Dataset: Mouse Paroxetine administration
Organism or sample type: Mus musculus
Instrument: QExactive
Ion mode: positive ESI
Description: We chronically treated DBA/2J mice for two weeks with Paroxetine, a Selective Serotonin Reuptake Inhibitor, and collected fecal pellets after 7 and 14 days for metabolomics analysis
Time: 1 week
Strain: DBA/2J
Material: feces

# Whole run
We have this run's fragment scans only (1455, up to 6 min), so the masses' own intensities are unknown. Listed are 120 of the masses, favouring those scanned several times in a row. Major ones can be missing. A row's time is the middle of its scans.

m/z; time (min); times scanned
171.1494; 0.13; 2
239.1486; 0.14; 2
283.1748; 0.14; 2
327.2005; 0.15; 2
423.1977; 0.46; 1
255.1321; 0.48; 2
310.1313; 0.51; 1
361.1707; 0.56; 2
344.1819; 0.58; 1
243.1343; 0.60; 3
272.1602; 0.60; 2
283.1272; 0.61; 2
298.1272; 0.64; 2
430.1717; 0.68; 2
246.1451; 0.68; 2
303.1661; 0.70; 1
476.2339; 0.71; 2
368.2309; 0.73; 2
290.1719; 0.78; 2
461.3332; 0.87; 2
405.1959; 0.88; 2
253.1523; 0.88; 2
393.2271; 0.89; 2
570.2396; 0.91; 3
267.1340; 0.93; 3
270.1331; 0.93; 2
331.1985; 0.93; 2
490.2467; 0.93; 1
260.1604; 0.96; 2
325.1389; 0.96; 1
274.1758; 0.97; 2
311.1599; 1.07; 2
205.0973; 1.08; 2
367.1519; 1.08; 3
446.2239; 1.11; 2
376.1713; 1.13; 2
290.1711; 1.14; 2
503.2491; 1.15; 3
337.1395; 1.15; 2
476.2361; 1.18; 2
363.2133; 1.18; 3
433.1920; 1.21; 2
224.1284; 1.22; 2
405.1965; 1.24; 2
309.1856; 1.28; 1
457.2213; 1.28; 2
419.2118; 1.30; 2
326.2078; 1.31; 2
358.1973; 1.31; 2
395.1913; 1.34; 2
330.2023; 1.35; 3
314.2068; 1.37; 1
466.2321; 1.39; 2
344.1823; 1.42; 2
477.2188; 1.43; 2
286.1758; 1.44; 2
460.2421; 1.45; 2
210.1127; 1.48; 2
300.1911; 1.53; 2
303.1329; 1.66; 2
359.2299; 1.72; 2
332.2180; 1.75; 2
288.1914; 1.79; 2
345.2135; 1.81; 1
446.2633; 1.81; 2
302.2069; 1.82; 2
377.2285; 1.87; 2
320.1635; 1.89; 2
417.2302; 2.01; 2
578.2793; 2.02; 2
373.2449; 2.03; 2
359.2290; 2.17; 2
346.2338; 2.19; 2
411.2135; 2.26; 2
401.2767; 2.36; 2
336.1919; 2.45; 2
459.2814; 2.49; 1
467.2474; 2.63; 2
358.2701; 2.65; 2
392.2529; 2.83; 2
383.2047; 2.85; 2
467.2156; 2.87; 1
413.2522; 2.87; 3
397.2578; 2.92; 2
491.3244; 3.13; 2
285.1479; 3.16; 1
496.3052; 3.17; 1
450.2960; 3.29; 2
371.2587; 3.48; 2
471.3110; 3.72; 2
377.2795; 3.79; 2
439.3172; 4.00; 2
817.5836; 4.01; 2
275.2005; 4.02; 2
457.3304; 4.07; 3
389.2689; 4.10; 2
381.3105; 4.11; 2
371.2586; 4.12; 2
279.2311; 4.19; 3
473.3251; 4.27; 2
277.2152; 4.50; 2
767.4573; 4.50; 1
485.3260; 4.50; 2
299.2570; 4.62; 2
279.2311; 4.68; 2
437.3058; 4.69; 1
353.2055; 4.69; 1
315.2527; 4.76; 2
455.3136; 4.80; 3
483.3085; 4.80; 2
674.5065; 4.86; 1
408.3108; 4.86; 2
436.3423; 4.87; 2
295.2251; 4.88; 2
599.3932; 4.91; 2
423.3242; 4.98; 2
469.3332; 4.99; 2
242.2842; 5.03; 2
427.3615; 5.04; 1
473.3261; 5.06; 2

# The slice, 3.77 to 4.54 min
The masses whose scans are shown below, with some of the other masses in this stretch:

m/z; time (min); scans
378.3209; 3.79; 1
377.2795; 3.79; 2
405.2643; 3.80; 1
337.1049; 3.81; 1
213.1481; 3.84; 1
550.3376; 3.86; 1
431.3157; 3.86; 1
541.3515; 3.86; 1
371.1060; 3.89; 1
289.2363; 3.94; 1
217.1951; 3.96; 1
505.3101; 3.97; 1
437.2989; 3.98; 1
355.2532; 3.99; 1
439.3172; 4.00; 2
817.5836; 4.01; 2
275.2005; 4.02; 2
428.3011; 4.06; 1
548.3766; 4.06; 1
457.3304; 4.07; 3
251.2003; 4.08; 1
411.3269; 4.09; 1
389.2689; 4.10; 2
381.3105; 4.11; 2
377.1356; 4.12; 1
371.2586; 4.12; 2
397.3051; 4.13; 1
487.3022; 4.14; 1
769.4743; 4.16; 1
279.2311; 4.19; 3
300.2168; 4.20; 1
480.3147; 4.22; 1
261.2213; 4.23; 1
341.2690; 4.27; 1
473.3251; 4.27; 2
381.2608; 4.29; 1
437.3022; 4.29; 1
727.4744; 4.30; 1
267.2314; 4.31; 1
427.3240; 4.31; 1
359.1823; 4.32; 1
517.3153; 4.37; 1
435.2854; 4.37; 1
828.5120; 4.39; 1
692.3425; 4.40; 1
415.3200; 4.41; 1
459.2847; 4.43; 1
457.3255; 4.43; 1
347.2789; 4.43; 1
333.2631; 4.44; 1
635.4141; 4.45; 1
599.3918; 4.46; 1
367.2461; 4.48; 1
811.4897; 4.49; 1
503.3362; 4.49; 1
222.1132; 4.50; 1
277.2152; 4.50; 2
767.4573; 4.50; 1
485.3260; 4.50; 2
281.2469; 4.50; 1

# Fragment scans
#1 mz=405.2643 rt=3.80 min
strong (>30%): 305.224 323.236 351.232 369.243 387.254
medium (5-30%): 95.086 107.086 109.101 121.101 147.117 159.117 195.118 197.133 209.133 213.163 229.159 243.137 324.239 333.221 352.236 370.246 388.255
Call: C24H37O5+; most likely C24H36O5 as [M+H]+. No structure assigned. Likely class: Steroids and steroid derivatives.
Candidates for C24H36O5 [M+H]+, with the chance of each:
  7beta-hydroxy-3,12-dioxo-5beta-cholan-24-oate, CC(CCC(=O)O)C1CCC2C3C(O)CC4CC(=O)CCC4(C)C3CC(=O)C12C, p=0.10
  other, p=0.90
Peak formulas, by exact mass:
  95.086 C7H11+
  107.086 C8H11+
  109.101 C8H13+
  121.101 C9H13+
  147.117 C11H15+
  159.117 C12H15+
  195.118 C15H15+
  197.133 C15H17+
  209.133 C16H17+
  213.163 C16H21+
  229.159 C16H21O+
  243.137 C16H19O2+
  323.236 C23H31O+
  333.221 C24H29O+
  351.232 C24H31O2+ (loss of 3 H2O)
  369.243 C24H33O3+ (loss of 2 H2O)
  387.254 C24H35O4+ (loss of H2O)

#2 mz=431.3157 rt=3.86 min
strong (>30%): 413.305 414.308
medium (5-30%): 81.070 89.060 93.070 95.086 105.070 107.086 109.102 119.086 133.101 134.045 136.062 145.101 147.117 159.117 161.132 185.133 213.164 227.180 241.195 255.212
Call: Ion formula C27H43O4+; adduct and structure open. Likely class: Steroids and steroid derivatives.
Peak formulas, by exact mass:
  81.070 C6H9+
  93.070 C7H9+
  95.086 C7H11+
  105.070 C8H9+
  107.086 C8H11+
  109.102 C8H13+
  119.086 C9H11+
  133.101 C10H13+
  145.101 C11H13+
  147.117 C11H15+
  159.117 C12H15+
  161.132 C12H17+
  185.133 C14H17+
  213.164 C16H21+
  227.180 C17H23+
  241.195 C18H25+
  255.212 C19H27+
  413.305 C27H41O3+ (loss of H2O)

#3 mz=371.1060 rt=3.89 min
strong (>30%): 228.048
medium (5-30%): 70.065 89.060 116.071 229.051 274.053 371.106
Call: Ion formula C19H19N2O4S+; adduct and structure open. Likely class: Carboxylic acids and derivatives.
Peak formulas, by exact mass:
  70.065 C4H8N+
  116.071 C5H10NO2+
  228.048 C13H10NOS+
  274.053 C14H12NO3S+ (loss of C5H7NO)
  371.106 precursor

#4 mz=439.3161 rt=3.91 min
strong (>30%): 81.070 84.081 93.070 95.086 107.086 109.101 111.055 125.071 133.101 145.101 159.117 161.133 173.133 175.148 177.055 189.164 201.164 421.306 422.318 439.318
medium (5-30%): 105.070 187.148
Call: The ion is best explained as C24H43N2O5+.
Peak formulas, by exact mass:
  81.070 C6H9+
  84.081 C5H10N+
  93.070 C7H9+
  95.086 C7H11+
  105.070 C8H9+
  107.086 C8H11+
  109.101 C8H13+
  111.055 C5H7N2O+
  125.071 C6H9N2O+
  133.101 C10H13+
  145.101 C11H13+
  159.117 C12H15+
  161.133 C12H17+
  173.133 C13H17+
  175.148 C13H19+
  177.055 C10H9O3+
  187.148 C14H19+
  189.164 C14H21+
  201.164 C15H21+
  421.306 C24H41N2O4+ (loss of H2O)
  439.318 precursor

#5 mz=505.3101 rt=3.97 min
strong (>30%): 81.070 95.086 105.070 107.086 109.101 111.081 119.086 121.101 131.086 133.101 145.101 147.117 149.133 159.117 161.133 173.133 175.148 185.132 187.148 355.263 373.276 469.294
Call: Level 4: C30H45ClO4 | [M+H]+.
Peak formulas, by exact mass:
  81.070 C6H9+
  95.086 C7H11+
  105.070 C8H9+
  107.086 C8H11+
  109.101 C8H13+
  111.081 C7H11O+
  119.086 C9H11+
  121.101 C9H13+
  131.086 C10H11+
  133.101 C10H13+
  145.101 C11H13+
  147.117 C11H15+
  149.133 C11H17+
  159.117 C12H15+
  161.133 C12H17+
  173.133 C13H17+
  175.148 C13H19+
  185.132 C14H17+
  187.148 C14H19+
  355.263 C24H35O2+
  373.276 C24H37O3+

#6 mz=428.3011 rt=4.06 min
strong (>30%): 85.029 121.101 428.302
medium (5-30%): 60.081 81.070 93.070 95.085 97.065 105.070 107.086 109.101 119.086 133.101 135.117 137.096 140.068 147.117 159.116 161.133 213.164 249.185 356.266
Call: Lipid: CAR 16:2;O2 (C23H41NO6, [M+H]+). The places of the oxygens and of any double bond are not determined.
Peak formulas, by exact mass:
  60.081 C3H10N+
  81.070 C6H9+
  85.029 C4H5O2+
  93.070 C7H9+
  95.085 C7H11+
  97.065 C6H9O+
  105.070 C8H9+
  107.086 C8H11+
  109.101 C8H13+
  119.086 C9H11+
  121.101 C9H13+
  133.101 C10H13+
  135.117 C10H15+
  137.096 C9H13O+
  147.117 C11H15+
  159.116 C12H15+
  161.133 C12H17+
  213.164 C16H21+
  249.185 C16H25O2+
  428.302 precursor

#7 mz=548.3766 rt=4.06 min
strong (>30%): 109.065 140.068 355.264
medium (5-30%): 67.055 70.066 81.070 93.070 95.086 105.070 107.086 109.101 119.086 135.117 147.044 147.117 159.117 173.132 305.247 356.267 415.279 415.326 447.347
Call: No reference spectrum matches. Formula: undetermined. By mass alone: 173.132 C13H17+, 159.117 C12H15+, 147.117 C11H15+, 135.117 C10H15+, 119.086 C9H11+, 109.101 C8H13+, 107.086 C8H11+, 105.070 C8H9+, 95.086 C7H11+, 93.070 C7H9+, 81.070 C6H9+, 70.066 C4H8N+, 67.055 C5H7+.

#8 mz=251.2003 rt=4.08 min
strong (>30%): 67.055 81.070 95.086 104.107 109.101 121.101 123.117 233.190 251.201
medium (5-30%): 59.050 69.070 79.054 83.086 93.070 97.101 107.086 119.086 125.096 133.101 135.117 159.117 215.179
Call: Ion formula C16H27O2+; adduct and structure open. Likely class: Fatty Acyls.
Peak formulas, by exact mass:
  59.050 C3H7O+
  67.055 C5H7+
  69.070 C5H9+
  79.054 C6H7+
  81.070 C6H9+
  83.086 C6H11+
  93.070 C7H9+
  95.086 C7H11+
  97.101 C7H13+
  107.086 C8H11+
  109.101 C8H13+
  119.086 C9H11+
  121.101 C9H13+
  123.117 C9H15+
  125.096 C8H13O+
  133.101 C10H13+
  135.117 C10H15+
  215.179 C16H23+ (loss of 2 H2O)
  233.190 C16H25O+ (loss of H2O)
  251.201 precursor

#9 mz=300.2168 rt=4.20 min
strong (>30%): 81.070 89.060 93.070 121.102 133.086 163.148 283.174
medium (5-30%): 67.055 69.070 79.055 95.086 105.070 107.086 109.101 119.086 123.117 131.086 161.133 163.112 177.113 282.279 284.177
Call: C16H30NO4+; most likely C16H26O4 as [M+NH4]+. No structure assigned. This scan alone may not settle the call.
Peak formulas, by exact mass:
  67.055 C5H7+
  69.070 C5H9+
  79.055 C6H7+
  81.070 C6H9+
  93.070 C7H9+
  95.086 C7H11+
  105.070 C8H9+
  107.086 C8H11+
  109.101 C8H13+
  119.086 C9H11+
  121.102 C9H13+
  123.117 C9H15+
  131.086 C10H11+
  161.133 C12H17+
  163.112 C11H15O+
  163.148 C12H19+

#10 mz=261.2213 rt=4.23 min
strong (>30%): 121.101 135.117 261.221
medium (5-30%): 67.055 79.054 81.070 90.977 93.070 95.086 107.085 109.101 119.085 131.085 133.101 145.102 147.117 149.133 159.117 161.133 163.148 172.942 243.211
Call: Ion formula C18H29O+; adduct and structure open. Likely class: Fatty Acyls.
Peak formulas, by exact mass:
  67.055 C5H7+
  79.054 C6H7+
  81.070 C6H9+
  93.070 C7H9+
  95.086 C7H11+
  107.085 C8H11+
  109.101 C8H13+
  119.085 C9H11+
  121.101 C9H13+
  131.085 C10H11+
  133.101 C10H13+
  135.117 C10H15+
  145.102 C11H13+
  147.117 C11H15+
  149.133 C11H17+
  159.117 C12H15+
  161.133 C12H17+
  163.148 C12H19+ (loss of C6H10O)
  243.211 C18H27+ (loss of H2O)
  261.221 precursor

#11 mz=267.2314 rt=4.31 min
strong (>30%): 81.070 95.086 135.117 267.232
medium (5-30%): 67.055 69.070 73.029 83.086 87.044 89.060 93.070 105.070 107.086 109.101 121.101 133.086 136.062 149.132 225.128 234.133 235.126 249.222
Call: Ion formula C17H31O2+; adduct and structure open.
Peak formulas, by exact mass:
  67.055 C5H7+
  69.070 C5H9+
  73.029 C3H5O2+
  81.070 C6H9+
  83.086 C6H11+
  87.044 C4H7O2+
  93.070 C7H9+
  95.086 C7H11+
  105.070 C8H9+
  107.086 C8H11+
  109.101 C8H13+
  121.101 C9H13+
  135.117 C10H15+
  149.132 C11H17+
  249.222 C17H29O+ (loss of H2O)
  267.232 precursor

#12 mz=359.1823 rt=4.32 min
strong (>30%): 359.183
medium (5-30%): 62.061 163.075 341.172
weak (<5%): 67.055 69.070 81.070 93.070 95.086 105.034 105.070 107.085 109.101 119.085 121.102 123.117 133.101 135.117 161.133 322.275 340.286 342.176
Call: C19H28NaO5+; most likely C19H28O5 as [M+Na]+. No structure assigned.
Peak formulas, by exact mass:
  67.055 C5H7+
  69.070 C5H9+
  81.070 C6H9+
  93.070 C7H9+
  95.086 C7H11+
  105.034 C7H5O+
  105.070 C8H9+
  107.085 C8H11+
  109.101 C8H13+
  119.085 C9H11+
  121.102 C9H13+
  123.117 C9H15+
  133.101 C10H13+
  135.117 C10H15+
  161.133 C12H17+
  163.075 C10H11O2+
  341.172 C19H26NaO4+ (loss of H2O)
  359.183 precursor

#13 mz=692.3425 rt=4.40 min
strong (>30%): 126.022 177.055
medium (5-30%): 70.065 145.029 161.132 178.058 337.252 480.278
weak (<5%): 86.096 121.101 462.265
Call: C36H54NO10S+; most likely C36H53NO10S as [M+H]+. No structure assigned. Likely class: Steroids and steroid derivatives.
Peak formulas, by exact mass:
  70.065 C4H8N+
  86.096 C5H12N+
  121.101 C9H13+
  126.022 C2H8NO3S+
  145.029 C9H5O2+
  161.132 C12H17+
  177.055 C10H9O3+
  337.252 C24H33O+

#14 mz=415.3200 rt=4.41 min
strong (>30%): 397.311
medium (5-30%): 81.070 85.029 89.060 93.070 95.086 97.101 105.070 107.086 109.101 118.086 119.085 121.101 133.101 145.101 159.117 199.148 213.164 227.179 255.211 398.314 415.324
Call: Ion formula C27H43O3+; adduct and structure open. Likely class: Steroids and steroid derivatives.
Peak formulas, by exact mass:
  81.070 C6H9+
  85.029 C4H5O2+
  93.070 C7H9+
  95.086 C7H11+
  97.101 C7H13+
  105.070 C8H9+
  107.086 C8H11+
  109.101 C8H13+
  119.085 C9H11+
  121.101 C9H13+
  133.101 C10H13+
  145.101 C11H13+
  159.117 C12H15+
  199.148 C15H19+
  213.164 C16H21+
  227.179 C17H23+
  255.211 C19H27+
  397.311 C27H41O2+ (loss of H2O)
  415.324 precursor

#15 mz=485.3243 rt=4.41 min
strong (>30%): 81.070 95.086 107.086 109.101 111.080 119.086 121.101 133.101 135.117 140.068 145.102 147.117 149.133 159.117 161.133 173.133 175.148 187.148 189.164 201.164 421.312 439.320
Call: Ion formula C30H45O5+; adduct and structure open. Likely class: Prenol lipids.
Peak formulas, by exact mass:
  81.070 C6H9+
  95.086 C7H11+
  107.086 C8H11+
  109.101 C8H13+
  111.080 C7H11O+
  119.086 C9H11+
  121.101 C9H13+
  133.101 C10H13+
  135.117 C10H15+
  145.102 C11H13+
  147.117 C11H15+
  149.133 C11H17+
  159.117 C12H15+
  161.133 C12H17+
  173.133 C13H17+
  175.148 C13H19+
  187.148 C14H19+
  189.164 C14H21+
  201.164 C15H21+
  421.312 C29H41O2+ (loss of CH2O2 + H2O)
  439.320 C29H43O3+ (loss of CH2O2)

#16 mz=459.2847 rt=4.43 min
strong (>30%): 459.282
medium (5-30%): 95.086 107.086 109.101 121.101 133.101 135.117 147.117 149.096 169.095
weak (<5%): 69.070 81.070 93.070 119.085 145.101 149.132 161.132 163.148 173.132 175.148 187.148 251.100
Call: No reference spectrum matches. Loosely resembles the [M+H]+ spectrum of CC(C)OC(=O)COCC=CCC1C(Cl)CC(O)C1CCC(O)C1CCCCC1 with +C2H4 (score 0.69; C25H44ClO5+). Formula candidates: C24H44O6P+ 0.10. By mass alone: 173.132 C13H17+, 163.148 C12H19+, 161.132 C12H17+, 149.132 C11H17+, 147.117 C11H15+, 145.101 C11H13+, 135.117 C10H15+, 133.101 C10H13+, 121.101 C9H13+, 119.085 C9H11+, 109.101 C8H13+, 107.086 C8H11+, 95.086 C7H11+, 93.070 C7H9+, 81.070 C6H9+, 69.070 C5H9+.

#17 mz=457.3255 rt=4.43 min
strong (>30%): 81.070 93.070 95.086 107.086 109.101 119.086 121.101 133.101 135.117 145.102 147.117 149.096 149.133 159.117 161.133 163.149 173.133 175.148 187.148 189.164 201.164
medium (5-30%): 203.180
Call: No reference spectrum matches. Formula candidates: C30H43F2O+ 0.66; C24H45N2O6+ 0.25; C28H45N2OS+ 0.08. Under C30H43F2O+: fragments: 189.164 C14H21+, 187.148 C14H19+, 149.133 C11H17+, 149.096 C10H13O+, 147.117 C11H15+, 133.101 C10H13+, 121.101 C9H13+, 119.086 C9H11+, 109.101 C8H13+, 107.086 C8H11+, 95.086 C7H11+, 81.070 C6H9+.

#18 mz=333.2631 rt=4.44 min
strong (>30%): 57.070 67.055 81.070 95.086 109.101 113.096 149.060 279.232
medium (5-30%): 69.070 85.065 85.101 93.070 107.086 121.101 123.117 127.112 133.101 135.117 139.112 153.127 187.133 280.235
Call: [M+H]+ of C18H36O5; a weak lead is 9,10,11-trihydroxyoctadecanoic acid, CCCCCCCC(O)C(O)C(O)CCCCCCCC(=O)O or something close to it. Likely class: Fatty Acyls.
Candidates for C18H36O5 [M+H]+, with the chance of each:
  9,10,11-trihydroxyoctadecanoic acid, CCCCCCCC(O)C(O)C(O)CCCCCCCC(=O)O, p=0.08
  Isophloionolic acid, O=C(O)CCCCCCCC(O)C(O)CCCCCCCCO, p=0.05
  9,10,12-trihydroxyoctadecanoic acid, CCCCCCC(O)CC(O)C(O)CCCCCCCC(=O)O, p=0.03
  other, p=0.84
Peak formulas, by exact mass:
  57.070 C4H9+
  67.055 C5H7+
  69.070 C5H9+
  81.070 C6H9+
  85.065 C5H9O+
  85.101 C6H13+
  93.070 C7H9+
  95.086 C7H11+
  107.086 C8H11+
  109.101 C8H13+
  113.096 C7H13O+
  121.101 C9H13+
  123.117 C9H15+
  127.112 C8H15O+
  133.101 C10H13+
  135.117 C10H15+
  139.112 C9H15O+
  153.127 C10H17O+
  187.133 C10H19O3+
  279.232 C18H31O2+ (loss of 3 H2O)

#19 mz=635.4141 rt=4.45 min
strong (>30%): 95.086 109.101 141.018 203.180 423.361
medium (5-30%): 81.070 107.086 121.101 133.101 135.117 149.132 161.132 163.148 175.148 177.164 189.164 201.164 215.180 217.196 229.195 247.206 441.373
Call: C36H59O9+; most likely C36H58O9 as [M+H]+. No structure assigned.
Candidates for C36H58O9 [M+H]+, with the chance of each:
  soyasapogenol B 3-O-beta-glucuronide, CC1(C)CC(O)C2(C)CCC3(C)C(=CCC4C5(C)CCC(OC6OC(C(=O)O)C(O)C(O)C6O)C(C)(CO)C5CCC43C)C2C1, p=0.17
  other, p=0.83
Peak formulas, by exact mass:
  81.070 C6H9+
  95.086 C7H11+
  107.086 C8H11+
  109.101 C8H13+
  121.101 C9H13+
  133.101 C10H13+
  135.117 C10H15+
  141.018 C6H5O4+
  149.132 C11H17+
  161.132 C12H17+
  163.148 C12H19+
  175.148 C13H19+
  177.164 C13H21+
  189.164 C14H21+
  201.164 C15H21+
  203.180 C15H23+
  215.180 C16H23+
  217.196 C16H25+
  229.195 C17H25+
  247.206 C17H27O+
  423.361 C30H47O+
  441.373 C30H49O2+

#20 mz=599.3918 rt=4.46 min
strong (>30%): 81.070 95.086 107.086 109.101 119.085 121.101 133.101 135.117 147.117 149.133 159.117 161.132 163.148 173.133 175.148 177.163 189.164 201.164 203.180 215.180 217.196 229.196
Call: Appears at about the same time as scan 19, and together they fit one molecule, C36H58O9, as [M+H]+ there and [M+H-2H2O]+ here. [M+H-2H2O]+ of C36H58O9; a weak lead is soyasapogenol B 3-O-beta-glucuronide, CC1(C)CC(O)C2(C)CCC3(C)C(=CCC4C5(C)CCC(OC6OC(C(=O)O)C(O)C(O)C6O)C(C)(CO)C5CCC43C)C2C1 or something close to it.
Candidates for C36H58O9 [M+H-2H2O]+, with the chance of each:
  soyasapogenol B 3-O-beta-glucuronide, CC1(C)CC(O)C2(C)CCC3(C)C(=CCC4C5(C)CCC(OC6OC(C(=O)O)C(O)C(O)C6O)C(C)(CO)C5CCC43C)C2C1, p=0.24
  other, p=0.76
Peak formulas, by exact mass:
  81.070 C6H9+
  95.086 C7H11+
  107.086 C8H11+
  109.101 C8H13+
  119.085 C9H11+
  121.101 C9H13+
  133.101 C10H13+
  135.117 C10H15+
  147.117 C11H15+
  149.133 C11H17+
  159.117 C12H15+
  161.132 C12H17+
  163.148 C12H19+
  173.133 C13H17+
  175.148 C13H19+
  177.163 C13H21+
  189.164 C14H21+
  201.164 C15H21+
  203.180 C15H23+
  215.180 C16H23+
  217.196 C16H25+
  229.196 C17H25+

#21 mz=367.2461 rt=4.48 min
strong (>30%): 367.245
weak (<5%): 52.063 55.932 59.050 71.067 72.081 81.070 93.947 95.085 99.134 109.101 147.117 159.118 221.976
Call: Ion formula probably C19H36NaO5+. This ion alone may not settle the call.

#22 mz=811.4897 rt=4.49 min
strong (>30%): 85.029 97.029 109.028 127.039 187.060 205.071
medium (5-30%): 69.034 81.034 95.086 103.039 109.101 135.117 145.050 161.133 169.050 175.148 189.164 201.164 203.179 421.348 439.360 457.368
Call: C43H71O14+; most likely C43H70O14 as [M+H]+. No structure assigned. Likely class: Prenol lipids.
Peak formulas, by exact mass:
  69.034 C4H5O+
  81.034 C5H5O+
  85.029 C4H5O2+
  95.086 C7H11+
  97.029 C5H5O2+
  103.039 C4H7O3+
  109.028 C6H5O2+
  109.101 C8H13+
  127.039 C6H7O3+
  135.117 C10H15+
  145.050 C6H9O4+
  161.133 C12H17+
  169.050 C8H9O4+
  175.148 C13H19+
  187.060 C8H11O5+
  189.164 C14H21+
  201.164 C15H21+
  203.179 C15H23+
  205.071 C8H13O6+
  421.348 C30H45O+
  439.360 C30H47O2+
  457.368 C30H49O3+

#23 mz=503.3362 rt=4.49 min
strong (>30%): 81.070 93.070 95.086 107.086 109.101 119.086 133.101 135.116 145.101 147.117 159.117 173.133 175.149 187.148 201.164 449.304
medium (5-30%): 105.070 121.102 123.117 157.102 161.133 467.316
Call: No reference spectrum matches. Formula: undetermined. Losses from the precursor: 2 H2O to 467.316, 3 H2O to 449.304. By mass alone: 173.133 C13H17+, 161.133 C12H17+, 159.117 C12H15+, 157.102 C12H13+, 147.117 C11H15+, 145.101 C11H13+, 135.116 C10H15+, 133.101 C10H13+, 123.117 C9H15+, 121.102 C9H13+, 119.086 C9H11+, 109.101 C8H13+, 107.086 C8H11+, 105.070 C8H9+, 95.086 C7H11+, 93.070 C7H9+, 81.070 C6H9+.

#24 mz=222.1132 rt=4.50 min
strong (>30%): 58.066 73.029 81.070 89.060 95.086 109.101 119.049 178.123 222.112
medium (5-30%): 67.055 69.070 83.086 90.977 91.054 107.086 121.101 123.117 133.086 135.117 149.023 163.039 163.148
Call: Ion formula probably C12H16NO3+.
Peak formulas, by exact mass:
  58.066 C3H8N+
  67.055 C5H7+
  69.070 C5H9+
  73.029 C3H5O2+
  81.070 C6H9+
  83.086 C6H11+
  91.054 C7H7+
  95.086 C7H11+
  107.086 C8H11+
  109.101 C8H13+
  119.049 C8H7O+
  121.101 C9H13+
  123.117 C9H15+ (loss of C3HNO3)
  135.117 C10H15+ (loss of C2HNO3)
  149.023 C8H5O3+ (loss of C4H11N)
  163.039 C9H7O3+ (loss of C3H9N)
  178.123 C11H16NO+ (loss of CO2)
  222.112 precursor

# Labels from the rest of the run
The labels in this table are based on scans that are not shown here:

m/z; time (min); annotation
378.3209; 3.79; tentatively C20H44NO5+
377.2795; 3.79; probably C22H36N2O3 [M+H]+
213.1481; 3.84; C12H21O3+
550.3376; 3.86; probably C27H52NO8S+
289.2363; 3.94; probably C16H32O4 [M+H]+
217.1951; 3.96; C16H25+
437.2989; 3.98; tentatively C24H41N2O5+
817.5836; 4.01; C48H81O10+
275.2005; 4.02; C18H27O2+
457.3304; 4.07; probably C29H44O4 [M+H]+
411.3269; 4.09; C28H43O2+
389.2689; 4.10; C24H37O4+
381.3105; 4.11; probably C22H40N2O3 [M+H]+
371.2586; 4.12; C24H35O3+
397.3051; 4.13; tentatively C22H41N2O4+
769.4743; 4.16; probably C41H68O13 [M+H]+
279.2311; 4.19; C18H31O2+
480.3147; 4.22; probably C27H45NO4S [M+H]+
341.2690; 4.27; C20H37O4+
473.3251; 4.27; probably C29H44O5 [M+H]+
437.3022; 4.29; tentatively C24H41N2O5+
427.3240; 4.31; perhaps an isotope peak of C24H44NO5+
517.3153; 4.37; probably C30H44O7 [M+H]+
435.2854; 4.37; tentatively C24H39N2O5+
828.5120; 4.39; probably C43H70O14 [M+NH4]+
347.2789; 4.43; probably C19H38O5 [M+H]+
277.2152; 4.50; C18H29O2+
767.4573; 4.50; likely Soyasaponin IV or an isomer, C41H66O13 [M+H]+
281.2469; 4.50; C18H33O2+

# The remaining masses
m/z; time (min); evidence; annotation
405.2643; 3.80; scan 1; probably C24H36O5 [M+H]+
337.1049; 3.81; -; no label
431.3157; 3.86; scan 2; C27H43O4+
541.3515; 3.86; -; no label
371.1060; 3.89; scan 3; C19H19N2O4S+
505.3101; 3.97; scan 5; probably C30H45ClO4 [M+H]+
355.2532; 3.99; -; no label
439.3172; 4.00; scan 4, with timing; C24H43N2O5+, though it may just be [M+H-H2O]+ of the molecule that gives 457.3304 (C29H44O4)
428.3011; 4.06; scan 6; CAR 16:2;O2, C23H41NO6 [M+H]+
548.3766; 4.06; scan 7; no label
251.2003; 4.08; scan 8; C16H27O2+
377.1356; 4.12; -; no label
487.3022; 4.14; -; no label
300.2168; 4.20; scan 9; probably C16H26O4 [M+NH4]+
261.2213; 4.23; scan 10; C18H29O+
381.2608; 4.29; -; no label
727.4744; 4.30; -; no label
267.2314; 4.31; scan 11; C17H31O2+
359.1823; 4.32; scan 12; probably C19H28O5 [M+Na]+
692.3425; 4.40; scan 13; probably C36H53NO10S [M+H]+
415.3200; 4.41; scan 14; C27H43O3+
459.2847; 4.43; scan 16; no label
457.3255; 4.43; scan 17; no label
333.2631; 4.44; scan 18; tentatively 9,10,11-trihydroxyoctadecanoic acid or an isomer, C18H36O5 [M+H]+
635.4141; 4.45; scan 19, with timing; probably [M+H]+ of the molecule that gives 599.3918 (tentatively soyasapogenol B 3-O-beta-glucuronide or an isomer)
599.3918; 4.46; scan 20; tentatively soyasapogenol B 3-O-beta-glucuronide or an isomer, C36H58O9 [M+H-2H2O]+
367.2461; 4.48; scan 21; tentatively C19H36NaO5+
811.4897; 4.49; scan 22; probably C43H70O14 [M+H]+
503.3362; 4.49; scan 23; no label
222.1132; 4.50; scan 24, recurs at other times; tentatively C12H16NO3+ (perhaps background, or a peak's tail)
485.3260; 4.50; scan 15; C30H45O5+

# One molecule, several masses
- At 4.46 min, 2 masses probably come from one molecule, tentatively soyasapogenol B 3-O-beta-glucuronide or an isomer (C36H58O9): 599.3918 [M+H-2H2O]+ and 635.4141 [M+H]+.